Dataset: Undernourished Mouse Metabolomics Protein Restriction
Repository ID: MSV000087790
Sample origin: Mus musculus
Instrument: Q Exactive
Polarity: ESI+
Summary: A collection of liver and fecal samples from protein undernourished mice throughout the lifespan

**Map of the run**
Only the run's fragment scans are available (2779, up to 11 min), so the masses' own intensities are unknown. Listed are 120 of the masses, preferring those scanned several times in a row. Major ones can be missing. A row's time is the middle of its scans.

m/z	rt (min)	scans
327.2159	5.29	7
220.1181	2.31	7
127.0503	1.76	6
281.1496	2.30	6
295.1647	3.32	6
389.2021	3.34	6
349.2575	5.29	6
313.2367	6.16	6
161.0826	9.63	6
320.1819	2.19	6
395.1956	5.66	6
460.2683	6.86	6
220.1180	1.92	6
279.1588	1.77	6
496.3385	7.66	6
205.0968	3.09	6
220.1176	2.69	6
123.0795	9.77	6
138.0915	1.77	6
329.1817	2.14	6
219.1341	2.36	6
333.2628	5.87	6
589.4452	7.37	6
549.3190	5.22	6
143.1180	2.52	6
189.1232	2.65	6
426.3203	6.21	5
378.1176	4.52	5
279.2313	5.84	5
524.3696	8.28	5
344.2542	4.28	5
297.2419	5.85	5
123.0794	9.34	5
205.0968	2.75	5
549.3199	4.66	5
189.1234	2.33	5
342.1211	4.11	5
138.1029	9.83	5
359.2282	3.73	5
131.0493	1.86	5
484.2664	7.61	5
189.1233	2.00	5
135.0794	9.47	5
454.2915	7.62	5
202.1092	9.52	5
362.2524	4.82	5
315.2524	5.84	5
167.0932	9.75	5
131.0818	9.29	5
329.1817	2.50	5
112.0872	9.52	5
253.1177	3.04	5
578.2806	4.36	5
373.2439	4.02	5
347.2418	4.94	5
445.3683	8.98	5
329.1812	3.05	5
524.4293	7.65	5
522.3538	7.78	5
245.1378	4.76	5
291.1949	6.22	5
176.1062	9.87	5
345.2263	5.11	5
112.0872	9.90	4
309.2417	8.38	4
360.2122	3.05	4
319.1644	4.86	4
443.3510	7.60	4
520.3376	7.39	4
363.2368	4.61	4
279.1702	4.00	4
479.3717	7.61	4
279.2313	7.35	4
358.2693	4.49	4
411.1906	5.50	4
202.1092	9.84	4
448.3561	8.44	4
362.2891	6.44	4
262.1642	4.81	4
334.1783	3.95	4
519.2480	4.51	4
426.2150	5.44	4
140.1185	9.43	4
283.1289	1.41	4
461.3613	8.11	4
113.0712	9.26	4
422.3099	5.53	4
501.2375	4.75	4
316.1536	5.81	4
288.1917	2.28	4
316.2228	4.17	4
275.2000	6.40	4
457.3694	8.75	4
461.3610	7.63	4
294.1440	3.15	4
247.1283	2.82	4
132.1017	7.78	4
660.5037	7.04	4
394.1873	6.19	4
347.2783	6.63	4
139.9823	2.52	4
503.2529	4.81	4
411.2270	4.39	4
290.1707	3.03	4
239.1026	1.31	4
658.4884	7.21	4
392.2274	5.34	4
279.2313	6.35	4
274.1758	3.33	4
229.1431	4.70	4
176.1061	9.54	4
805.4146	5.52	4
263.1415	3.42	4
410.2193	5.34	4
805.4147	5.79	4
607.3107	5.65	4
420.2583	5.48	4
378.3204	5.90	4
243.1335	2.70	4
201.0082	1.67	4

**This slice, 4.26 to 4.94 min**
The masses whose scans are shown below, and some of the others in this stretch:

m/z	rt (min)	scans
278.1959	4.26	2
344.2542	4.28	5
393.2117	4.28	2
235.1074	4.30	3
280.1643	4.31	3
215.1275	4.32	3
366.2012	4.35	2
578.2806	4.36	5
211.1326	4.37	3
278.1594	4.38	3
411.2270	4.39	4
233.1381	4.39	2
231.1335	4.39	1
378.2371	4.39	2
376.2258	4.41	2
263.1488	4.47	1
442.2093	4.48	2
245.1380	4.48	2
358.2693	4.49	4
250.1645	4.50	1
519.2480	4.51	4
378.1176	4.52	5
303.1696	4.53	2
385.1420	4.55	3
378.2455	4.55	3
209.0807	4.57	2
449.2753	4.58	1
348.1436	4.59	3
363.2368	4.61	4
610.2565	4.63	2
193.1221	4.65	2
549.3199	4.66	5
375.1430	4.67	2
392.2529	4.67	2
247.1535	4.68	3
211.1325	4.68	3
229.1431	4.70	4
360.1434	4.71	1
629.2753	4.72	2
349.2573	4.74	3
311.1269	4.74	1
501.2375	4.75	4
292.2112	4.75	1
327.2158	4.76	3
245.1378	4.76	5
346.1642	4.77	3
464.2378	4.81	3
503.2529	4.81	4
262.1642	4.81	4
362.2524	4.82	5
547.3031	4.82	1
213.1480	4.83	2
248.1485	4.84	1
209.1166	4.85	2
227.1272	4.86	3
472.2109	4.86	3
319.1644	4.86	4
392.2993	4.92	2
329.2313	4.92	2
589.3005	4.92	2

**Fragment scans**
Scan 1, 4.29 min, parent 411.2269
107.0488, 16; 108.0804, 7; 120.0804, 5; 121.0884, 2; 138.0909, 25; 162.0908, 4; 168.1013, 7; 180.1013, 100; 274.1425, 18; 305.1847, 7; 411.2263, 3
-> Fragment formulas: 274.1425 C16H20NO3+, 180.1013 C10H14NO2+, 138.0909 C8H12NO+. Likely formula C24H30N2O4 ([M+H]+, ion C24H31N2O4+). (p = 0.89)

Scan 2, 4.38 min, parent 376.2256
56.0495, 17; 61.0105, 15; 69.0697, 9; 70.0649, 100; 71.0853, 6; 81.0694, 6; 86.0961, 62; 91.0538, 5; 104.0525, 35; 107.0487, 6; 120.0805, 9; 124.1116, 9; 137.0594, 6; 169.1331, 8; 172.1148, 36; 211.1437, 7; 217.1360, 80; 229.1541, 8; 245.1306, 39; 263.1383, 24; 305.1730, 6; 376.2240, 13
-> Likely formula C17H33N3O4S ([M+H]+, ion C17H34N3O4S+). (p = 0.84)

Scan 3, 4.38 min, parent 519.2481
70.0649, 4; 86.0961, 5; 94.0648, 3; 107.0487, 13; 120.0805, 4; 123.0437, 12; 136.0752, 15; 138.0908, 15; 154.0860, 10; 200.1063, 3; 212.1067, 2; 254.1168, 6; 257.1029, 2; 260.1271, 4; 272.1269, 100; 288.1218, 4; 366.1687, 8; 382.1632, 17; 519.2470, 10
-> Ion formula probably C30H35N2O6+. (p = 0.66)

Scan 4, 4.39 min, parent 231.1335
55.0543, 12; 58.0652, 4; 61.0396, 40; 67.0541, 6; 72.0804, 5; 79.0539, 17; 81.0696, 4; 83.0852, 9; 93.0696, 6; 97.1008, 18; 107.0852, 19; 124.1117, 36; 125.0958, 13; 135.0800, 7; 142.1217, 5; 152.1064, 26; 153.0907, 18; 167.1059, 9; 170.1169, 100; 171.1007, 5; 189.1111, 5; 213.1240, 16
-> Fragments: 170.1169 C9H16NO2+, 124.1117 C8H14N+. Likely formula C10H18N2O4 ([M+H]+, ion C10H19N2O4+). (p = 0.96). Class: Fatty Acyls.
Candidates for C10H18N2O4 [M+H]+, with the chance of each: NC(=O)NC(=O)CCCCCCCC(=O)O (in silico) 22%; something else 78%

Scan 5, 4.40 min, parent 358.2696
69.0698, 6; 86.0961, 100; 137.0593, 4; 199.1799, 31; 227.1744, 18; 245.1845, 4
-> Fragment formulas: 199.1799 C11H23N2O+, 86.0961 C5H12N+. Likely formula C18H35N3O4 ([M+H]+, ion C18H36N3O4+). (p = 0.98).
Candidates for C18H35N3O4 [M+H]+, with the chance of each: Leu-leu-leu, CC(C)CC(N)C(=O)NC(CC(C)C)C(=O)NC(CC(C)C)C(=O)O 15%; Ile-Ile-Ile, CCC(C)C(N)C(=O)NC(C(=O)NC(C(=O)O)C(C)CC)C(C)CC 4%; something else 81%

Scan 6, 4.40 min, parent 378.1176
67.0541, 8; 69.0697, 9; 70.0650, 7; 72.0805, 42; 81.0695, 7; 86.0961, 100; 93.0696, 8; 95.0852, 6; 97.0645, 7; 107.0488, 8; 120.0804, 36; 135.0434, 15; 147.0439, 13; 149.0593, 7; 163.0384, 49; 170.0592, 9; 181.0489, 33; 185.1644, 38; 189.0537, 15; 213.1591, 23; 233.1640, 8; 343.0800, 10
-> Ion formula probably C18H20NO8+. A better scan would help confirm this. (p = 0.79)

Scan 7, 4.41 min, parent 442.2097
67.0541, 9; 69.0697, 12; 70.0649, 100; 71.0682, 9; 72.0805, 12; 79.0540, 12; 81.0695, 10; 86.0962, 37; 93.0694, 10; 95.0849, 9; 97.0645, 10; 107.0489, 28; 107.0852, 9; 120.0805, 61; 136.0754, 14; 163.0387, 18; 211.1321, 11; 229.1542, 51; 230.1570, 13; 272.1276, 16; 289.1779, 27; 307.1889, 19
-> Fragments with one fitting formula: 120.0805 C8H10N+, 86.0962 C5H12N+, 72.0805 C4H10N+, 70.0649 C4H8N+, 69.0697 C5H9+. Commonly read as 120.0805 (phenylalanine immonium), 86.0962 (leucine or isoleucine immonium), 70.0649 (proline immonium), though other structures fit.

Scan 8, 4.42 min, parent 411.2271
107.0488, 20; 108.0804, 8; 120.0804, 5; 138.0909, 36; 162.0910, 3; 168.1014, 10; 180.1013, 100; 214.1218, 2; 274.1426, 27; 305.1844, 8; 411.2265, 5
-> Peaks explained: 274.1426 C16H20NO3+, 180.1013 C10H14NO2+, 138.0909 C8H12NO+. Likely formula C24H30N2O4 ([M+H]+, ion C24H31N2O4+). (p = 0.89)

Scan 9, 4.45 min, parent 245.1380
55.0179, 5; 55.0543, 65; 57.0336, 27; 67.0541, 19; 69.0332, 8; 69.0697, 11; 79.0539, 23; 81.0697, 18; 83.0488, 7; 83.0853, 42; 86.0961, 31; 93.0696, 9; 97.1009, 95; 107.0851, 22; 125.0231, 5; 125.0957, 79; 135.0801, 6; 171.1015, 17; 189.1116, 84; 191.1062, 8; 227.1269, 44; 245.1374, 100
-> Mass differences fit H2O to 227.1269, C6H10O5 to 83.0853. Fragments with one fitting formula: 97.1009 C7H13+, 86.0961 C5H12N+, 83.0853 C6H11+, 57.0336 C3H5O+, 55.0543 C4H7+. Commonly read as 86.0961 (leucine or isoleucine immonium), though other structures fit.

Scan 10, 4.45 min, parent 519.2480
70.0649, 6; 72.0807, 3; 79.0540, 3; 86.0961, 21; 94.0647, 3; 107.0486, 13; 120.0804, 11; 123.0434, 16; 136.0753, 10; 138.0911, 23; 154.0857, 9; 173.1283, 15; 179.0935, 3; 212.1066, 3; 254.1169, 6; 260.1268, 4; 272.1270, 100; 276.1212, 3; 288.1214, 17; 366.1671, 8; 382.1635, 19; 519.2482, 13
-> Ion formula probably C30H35N2O6+. (p = 0.66)

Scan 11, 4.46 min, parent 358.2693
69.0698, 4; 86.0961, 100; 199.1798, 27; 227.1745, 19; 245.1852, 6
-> Fragment formulas: 245.1852 C12H25N2O3+, 227.1745 C12H23N2O2+, 199.1798 C11H23N2O+, 86.0961 C5H12N+. Likely formula C18H35N3O4 ([M+H]+, ion C18H36N3O4+). (p = 0.99).
Candidates for C18H35N3O4 [M+H]+, with the chance of each: Leu-leu-leu, CC(C)CC(N)C(=O)NC(CC(C)C)C(=O)NC(CC(C)C)C(=O)O 15%; Ile-Ile-Ile, CCC(C)C(N)C(=O)NC(C(=O)NC(C(=O)O)C(C)CC)C(C)CC 4%; something else 81%

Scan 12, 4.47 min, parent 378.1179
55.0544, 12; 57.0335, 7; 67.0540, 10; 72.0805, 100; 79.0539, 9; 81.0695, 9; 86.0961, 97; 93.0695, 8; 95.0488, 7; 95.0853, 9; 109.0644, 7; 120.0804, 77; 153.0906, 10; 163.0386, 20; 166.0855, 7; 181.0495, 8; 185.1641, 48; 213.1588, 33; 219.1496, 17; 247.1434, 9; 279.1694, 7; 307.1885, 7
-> Ion formula probably C18H20NO8+. A better scan would help confirm this. (p = 0.85)

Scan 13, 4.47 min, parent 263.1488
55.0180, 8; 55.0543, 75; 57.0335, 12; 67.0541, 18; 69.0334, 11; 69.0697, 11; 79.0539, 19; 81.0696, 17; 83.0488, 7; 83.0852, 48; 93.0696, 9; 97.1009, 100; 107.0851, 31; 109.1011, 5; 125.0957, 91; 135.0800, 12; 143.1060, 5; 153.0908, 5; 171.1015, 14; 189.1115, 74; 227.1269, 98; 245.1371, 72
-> [M+H]+ of C12H22O6. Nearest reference: MG 9:1;O2; the fit is partial. The places of the oxygens and of any double bond are not determined.

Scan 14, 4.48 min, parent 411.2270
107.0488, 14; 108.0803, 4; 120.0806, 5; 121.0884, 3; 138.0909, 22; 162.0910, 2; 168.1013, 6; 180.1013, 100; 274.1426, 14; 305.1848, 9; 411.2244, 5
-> Peaks explained: 274.1426 C16H20NO3+, 180.1013 C10H14NO2+, 138.0909 C8H12NO+. Likely formula C24H30N2O4 ([M+H]+, ion C24H31N2O4+). (p = 0.89)

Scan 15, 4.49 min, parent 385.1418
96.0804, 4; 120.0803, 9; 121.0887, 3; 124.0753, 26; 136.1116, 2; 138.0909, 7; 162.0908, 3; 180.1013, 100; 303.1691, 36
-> Candidate ion formulas, none certain: C17H25N2O6S+ 0.30. Fragments with one fitting formula: 120.0803 C8H10N+.

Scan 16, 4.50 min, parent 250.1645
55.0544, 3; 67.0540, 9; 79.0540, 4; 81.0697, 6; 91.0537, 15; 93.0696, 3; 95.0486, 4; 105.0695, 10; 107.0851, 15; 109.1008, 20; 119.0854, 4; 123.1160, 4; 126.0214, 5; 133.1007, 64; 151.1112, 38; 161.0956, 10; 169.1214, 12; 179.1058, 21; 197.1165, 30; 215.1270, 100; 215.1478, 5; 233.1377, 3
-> Likely formula C11H20O5 ([M+NH4]+, ion C11H24NO5+). (p = 0.99).
Candidates for C11H20O5 [M+NH4]+, with the chance of each: 3-hydroxyundecanedioic acid, O=C(O)CCCCCCCC(O)CC(=O)O 15%; something else 85%

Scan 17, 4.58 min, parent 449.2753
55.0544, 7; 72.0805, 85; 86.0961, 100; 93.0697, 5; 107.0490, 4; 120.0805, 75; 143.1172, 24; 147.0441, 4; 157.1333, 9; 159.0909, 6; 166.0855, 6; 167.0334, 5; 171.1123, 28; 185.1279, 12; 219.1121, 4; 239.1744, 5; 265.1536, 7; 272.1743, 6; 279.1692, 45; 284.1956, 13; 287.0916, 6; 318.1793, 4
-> Fragments: 120.0805 C8H10N+, 86.0961 C5H12N+, 72.0805 C4H10N+. Likely formula C23H36N4O5 ([M+H]+, ion C23H37N4O5+). (p = 0.99) Class: Polypeptides.

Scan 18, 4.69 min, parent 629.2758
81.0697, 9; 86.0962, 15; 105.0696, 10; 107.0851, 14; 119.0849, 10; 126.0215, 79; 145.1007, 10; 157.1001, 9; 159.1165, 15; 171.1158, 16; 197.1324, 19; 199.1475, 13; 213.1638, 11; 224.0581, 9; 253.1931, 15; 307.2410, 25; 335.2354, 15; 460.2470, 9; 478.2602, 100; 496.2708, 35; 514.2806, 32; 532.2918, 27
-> Likely formula C26H45NO11S2 ([M+NH4]+, ion C26H49N2O11S2+). (p = 0.93)

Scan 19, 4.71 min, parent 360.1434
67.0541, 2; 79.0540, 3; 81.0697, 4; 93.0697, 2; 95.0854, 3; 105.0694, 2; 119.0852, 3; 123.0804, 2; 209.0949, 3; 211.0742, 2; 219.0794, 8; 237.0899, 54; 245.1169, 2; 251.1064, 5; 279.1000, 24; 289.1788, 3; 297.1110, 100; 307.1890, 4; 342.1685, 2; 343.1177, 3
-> Likely formula C19H18O6 ([M+NH4]+, ion C19H22NO6+). (p = 0.98)

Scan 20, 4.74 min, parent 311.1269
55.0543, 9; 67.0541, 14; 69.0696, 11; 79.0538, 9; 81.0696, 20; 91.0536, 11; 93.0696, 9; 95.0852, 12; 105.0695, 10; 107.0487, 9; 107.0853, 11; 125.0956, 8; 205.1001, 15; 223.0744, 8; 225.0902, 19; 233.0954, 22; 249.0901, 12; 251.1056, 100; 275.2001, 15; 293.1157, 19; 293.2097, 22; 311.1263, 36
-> The ion is C19H19O4+. (p = 0.99)

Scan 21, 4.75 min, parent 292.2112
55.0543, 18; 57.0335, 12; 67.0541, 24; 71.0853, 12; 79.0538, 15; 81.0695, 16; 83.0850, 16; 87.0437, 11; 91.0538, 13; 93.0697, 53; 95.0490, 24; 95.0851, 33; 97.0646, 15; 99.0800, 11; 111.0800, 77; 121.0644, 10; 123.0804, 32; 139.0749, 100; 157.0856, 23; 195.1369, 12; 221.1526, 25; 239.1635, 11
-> Likely formula C14H26O5 ([M+NH4]+, ion C14H30NO5+). (p = 0.93).
Candidates for C14H26O5 [M+NH4]+, with the chance of each: CCCCCC(O)C1CC(O)C(CCCC(=O)O)O1 15%; something else 85%

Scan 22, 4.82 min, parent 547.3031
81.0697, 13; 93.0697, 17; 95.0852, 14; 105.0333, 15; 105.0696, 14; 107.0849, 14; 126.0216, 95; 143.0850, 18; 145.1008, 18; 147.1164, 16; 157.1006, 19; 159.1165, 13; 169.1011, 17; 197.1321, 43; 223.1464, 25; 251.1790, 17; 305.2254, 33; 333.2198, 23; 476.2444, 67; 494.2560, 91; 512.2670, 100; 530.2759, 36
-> Likely formula C26H43NO8S ([M+NH4]+, ion C26H47N2O8S+). (p = 0.97). Class: Steroids and steroid derivatives.
Candidates for C26H43NO8S [M+NH4]+, with the chance of each: CC(C=CC(=O)NCCS(=O)(=O)O)C1CCC2C3C(O)C(O)C4CC(O)CCC4(C)C3CC(O)C12C 20%; CC(CC(O)C(=O)NCCS(=O)(=O)O)C1CCC2C3C(=O)CC4CC(O)CCC4(C)C3CC(O)C12C (in silico) 5%; something else 75%

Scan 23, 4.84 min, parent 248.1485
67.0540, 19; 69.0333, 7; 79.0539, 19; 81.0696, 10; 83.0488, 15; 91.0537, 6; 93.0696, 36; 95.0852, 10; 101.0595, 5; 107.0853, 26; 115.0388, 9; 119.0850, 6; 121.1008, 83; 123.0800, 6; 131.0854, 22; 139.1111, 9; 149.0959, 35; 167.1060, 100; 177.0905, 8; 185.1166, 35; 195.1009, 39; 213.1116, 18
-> Likely formula C11H18O5 ([M+NH4]+, ion C11H22NO5+). (p = 0.97)

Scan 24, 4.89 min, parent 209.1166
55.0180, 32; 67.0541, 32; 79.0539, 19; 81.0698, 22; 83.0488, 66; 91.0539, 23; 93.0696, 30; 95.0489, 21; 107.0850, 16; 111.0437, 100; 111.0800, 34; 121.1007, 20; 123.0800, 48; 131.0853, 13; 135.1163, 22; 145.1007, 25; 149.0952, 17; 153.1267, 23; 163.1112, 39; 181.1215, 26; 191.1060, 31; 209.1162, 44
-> The ion is C12H17O3+. May be an in-source fragment. (p = 1.00)

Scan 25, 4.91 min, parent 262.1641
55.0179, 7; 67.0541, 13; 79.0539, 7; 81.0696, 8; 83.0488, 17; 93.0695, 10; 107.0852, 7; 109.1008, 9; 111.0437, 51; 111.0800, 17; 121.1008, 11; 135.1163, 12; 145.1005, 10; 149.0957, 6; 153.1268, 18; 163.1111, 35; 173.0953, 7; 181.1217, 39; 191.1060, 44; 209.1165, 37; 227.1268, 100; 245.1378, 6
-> Likely formula C12H20O5 ([M+NH4]+, ion C12H24NO5+). (p = 0.97)

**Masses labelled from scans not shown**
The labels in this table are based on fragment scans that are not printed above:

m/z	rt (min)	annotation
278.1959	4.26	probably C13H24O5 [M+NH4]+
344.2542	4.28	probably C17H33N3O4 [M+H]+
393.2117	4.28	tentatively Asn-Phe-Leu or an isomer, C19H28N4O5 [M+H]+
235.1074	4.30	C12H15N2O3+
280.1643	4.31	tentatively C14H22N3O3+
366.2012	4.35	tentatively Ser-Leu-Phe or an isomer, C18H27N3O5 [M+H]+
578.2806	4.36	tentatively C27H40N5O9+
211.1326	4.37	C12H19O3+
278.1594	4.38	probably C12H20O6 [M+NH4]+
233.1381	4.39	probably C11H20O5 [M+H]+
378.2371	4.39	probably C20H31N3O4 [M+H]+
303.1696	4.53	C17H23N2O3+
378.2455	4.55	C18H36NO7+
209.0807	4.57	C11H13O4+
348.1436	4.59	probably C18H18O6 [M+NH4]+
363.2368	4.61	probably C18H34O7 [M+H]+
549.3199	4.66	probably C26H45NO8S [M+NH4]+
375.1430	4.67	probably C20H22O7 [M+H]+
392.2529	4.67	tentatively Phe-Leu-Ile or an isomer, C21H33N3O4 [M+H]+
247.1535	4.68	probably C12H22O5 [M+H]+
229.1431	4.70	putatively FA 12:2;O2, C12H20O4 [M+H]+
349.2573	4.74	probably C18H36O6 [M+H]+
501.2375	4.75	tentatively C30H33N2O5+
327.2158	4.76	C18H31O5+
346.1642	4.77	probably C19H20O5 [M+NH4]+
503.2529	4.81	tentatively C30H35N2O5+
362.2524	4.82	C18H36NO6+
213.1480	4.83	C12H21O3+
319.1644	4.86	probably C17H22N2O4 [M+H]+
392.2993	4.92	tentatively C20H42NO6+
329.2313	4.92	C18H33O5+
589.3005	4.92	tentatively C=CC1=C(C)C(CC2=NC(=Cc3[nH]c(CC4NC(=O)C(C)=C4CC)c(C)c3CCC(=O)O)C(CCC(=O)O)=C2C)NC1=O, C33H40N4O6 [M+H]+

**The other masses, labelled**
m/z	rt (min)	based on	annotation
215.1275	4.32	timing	probably [M+H-H2O]+ of the molecule that gives 233.1381 (C11H20O5)
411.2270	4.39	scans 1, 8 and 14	probably C24H30N2O4 [M+H]+
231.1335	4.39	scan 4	probably C10H18N2O4 [M+H]+
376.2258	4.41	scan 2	probably C17H33N3O4S [M+H]+
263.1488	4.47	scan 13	tentatively MG 9:1;O2 or an isomer, C12H22O6 [M+H]+
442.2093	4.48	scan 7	no label
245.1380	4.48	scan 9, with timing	probably [M+H-H2O]+ of the molecule that gives 263.1488 (tentatively MG 9:1;O2 or an isomer)
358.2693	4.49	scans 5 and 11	probably C18H35N3O4 [M+H]+
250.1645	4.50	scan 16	probably C11H20O5 [M+NH4]+
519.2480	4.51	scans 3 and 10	tentatively C30H35N2O6+
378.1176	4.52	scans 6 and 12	tentatively C18H20NO8+
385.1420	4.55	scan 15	no label
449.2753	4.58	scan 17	probably C23H36N4O5 [M+H]+
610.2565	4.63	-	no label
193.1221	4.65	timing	probably [M+H-2H2O]+ of the molecule that gives 229.1431 (putatively FA 12:2;O2)
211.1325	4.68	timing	probably [M+H-H2O]+ of the molecule that gives 229.1431 (putatively FA 12:2;O2)
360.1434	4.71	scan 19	probably C19H18O6 [M+NH4]+
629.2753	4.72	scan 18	probably C26H45NO11S2 [M+NH4]+
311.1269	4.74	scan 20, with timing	probably [M+H-H2O]+ of the molecule that gives 346.1642 (C19H20O5)
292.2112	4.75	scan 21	probably C14H26O5 [M+NH4]+
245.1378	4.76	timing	probably [M+H]+ of the molecule that gives 262.1642 (C12H20O5)
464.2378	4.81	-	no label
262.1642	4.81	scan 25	probably C12H20O5 [M+NH4]+
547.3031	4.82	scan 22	probably C26H43NO8S [M+NH4]+
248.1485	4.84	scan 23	probably C11H18O5 [M+NH4]+
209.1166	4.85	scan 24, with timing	probably [M+H-2H2O]+ of the molecule that gives 262.1642 (C12H20O5)
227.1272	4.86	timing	probably [M+H-H2O]+ of the molecule that gives 262.1642 (C12H20O5)
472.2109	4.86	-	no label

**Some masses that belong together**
- At 4.39 min, 2 masses probably come from one molecule, C11H20O5: 233.1381 [M+H]+ and 215.1275 [M+H-H2O]+.
- At 4.47 min, 2 masses probably come from one molecule, tentatively MG 9:1;O2 or an isomer (C12H22O6): 263.1488 [M+H]+ and 245.1380 [M+H-H2O]+.
- At 4.70 min, 3 masses probably come from one molecule, putatively FA 12:2;O2 (C12H20O4): 229.1431 [M+H]+, 211.1325 [M+H-H2O]+ and 193.1221 [M+H-2H2O]+.
- At 4.77 min, 2 masses probably come from one molecule, C19H20O5: 346.1642 [M+NH4]+ and 311.1269 [M+H-H2O]+.
- At 4.81 min, 4 masses probably come from one molecule, C12H20O5: 262.1642 [M+NH4]+, 245.1378 [M+H]+, 227.1272 [M+H-H2O]+ and 209.1166 [M+H-2H2O]+.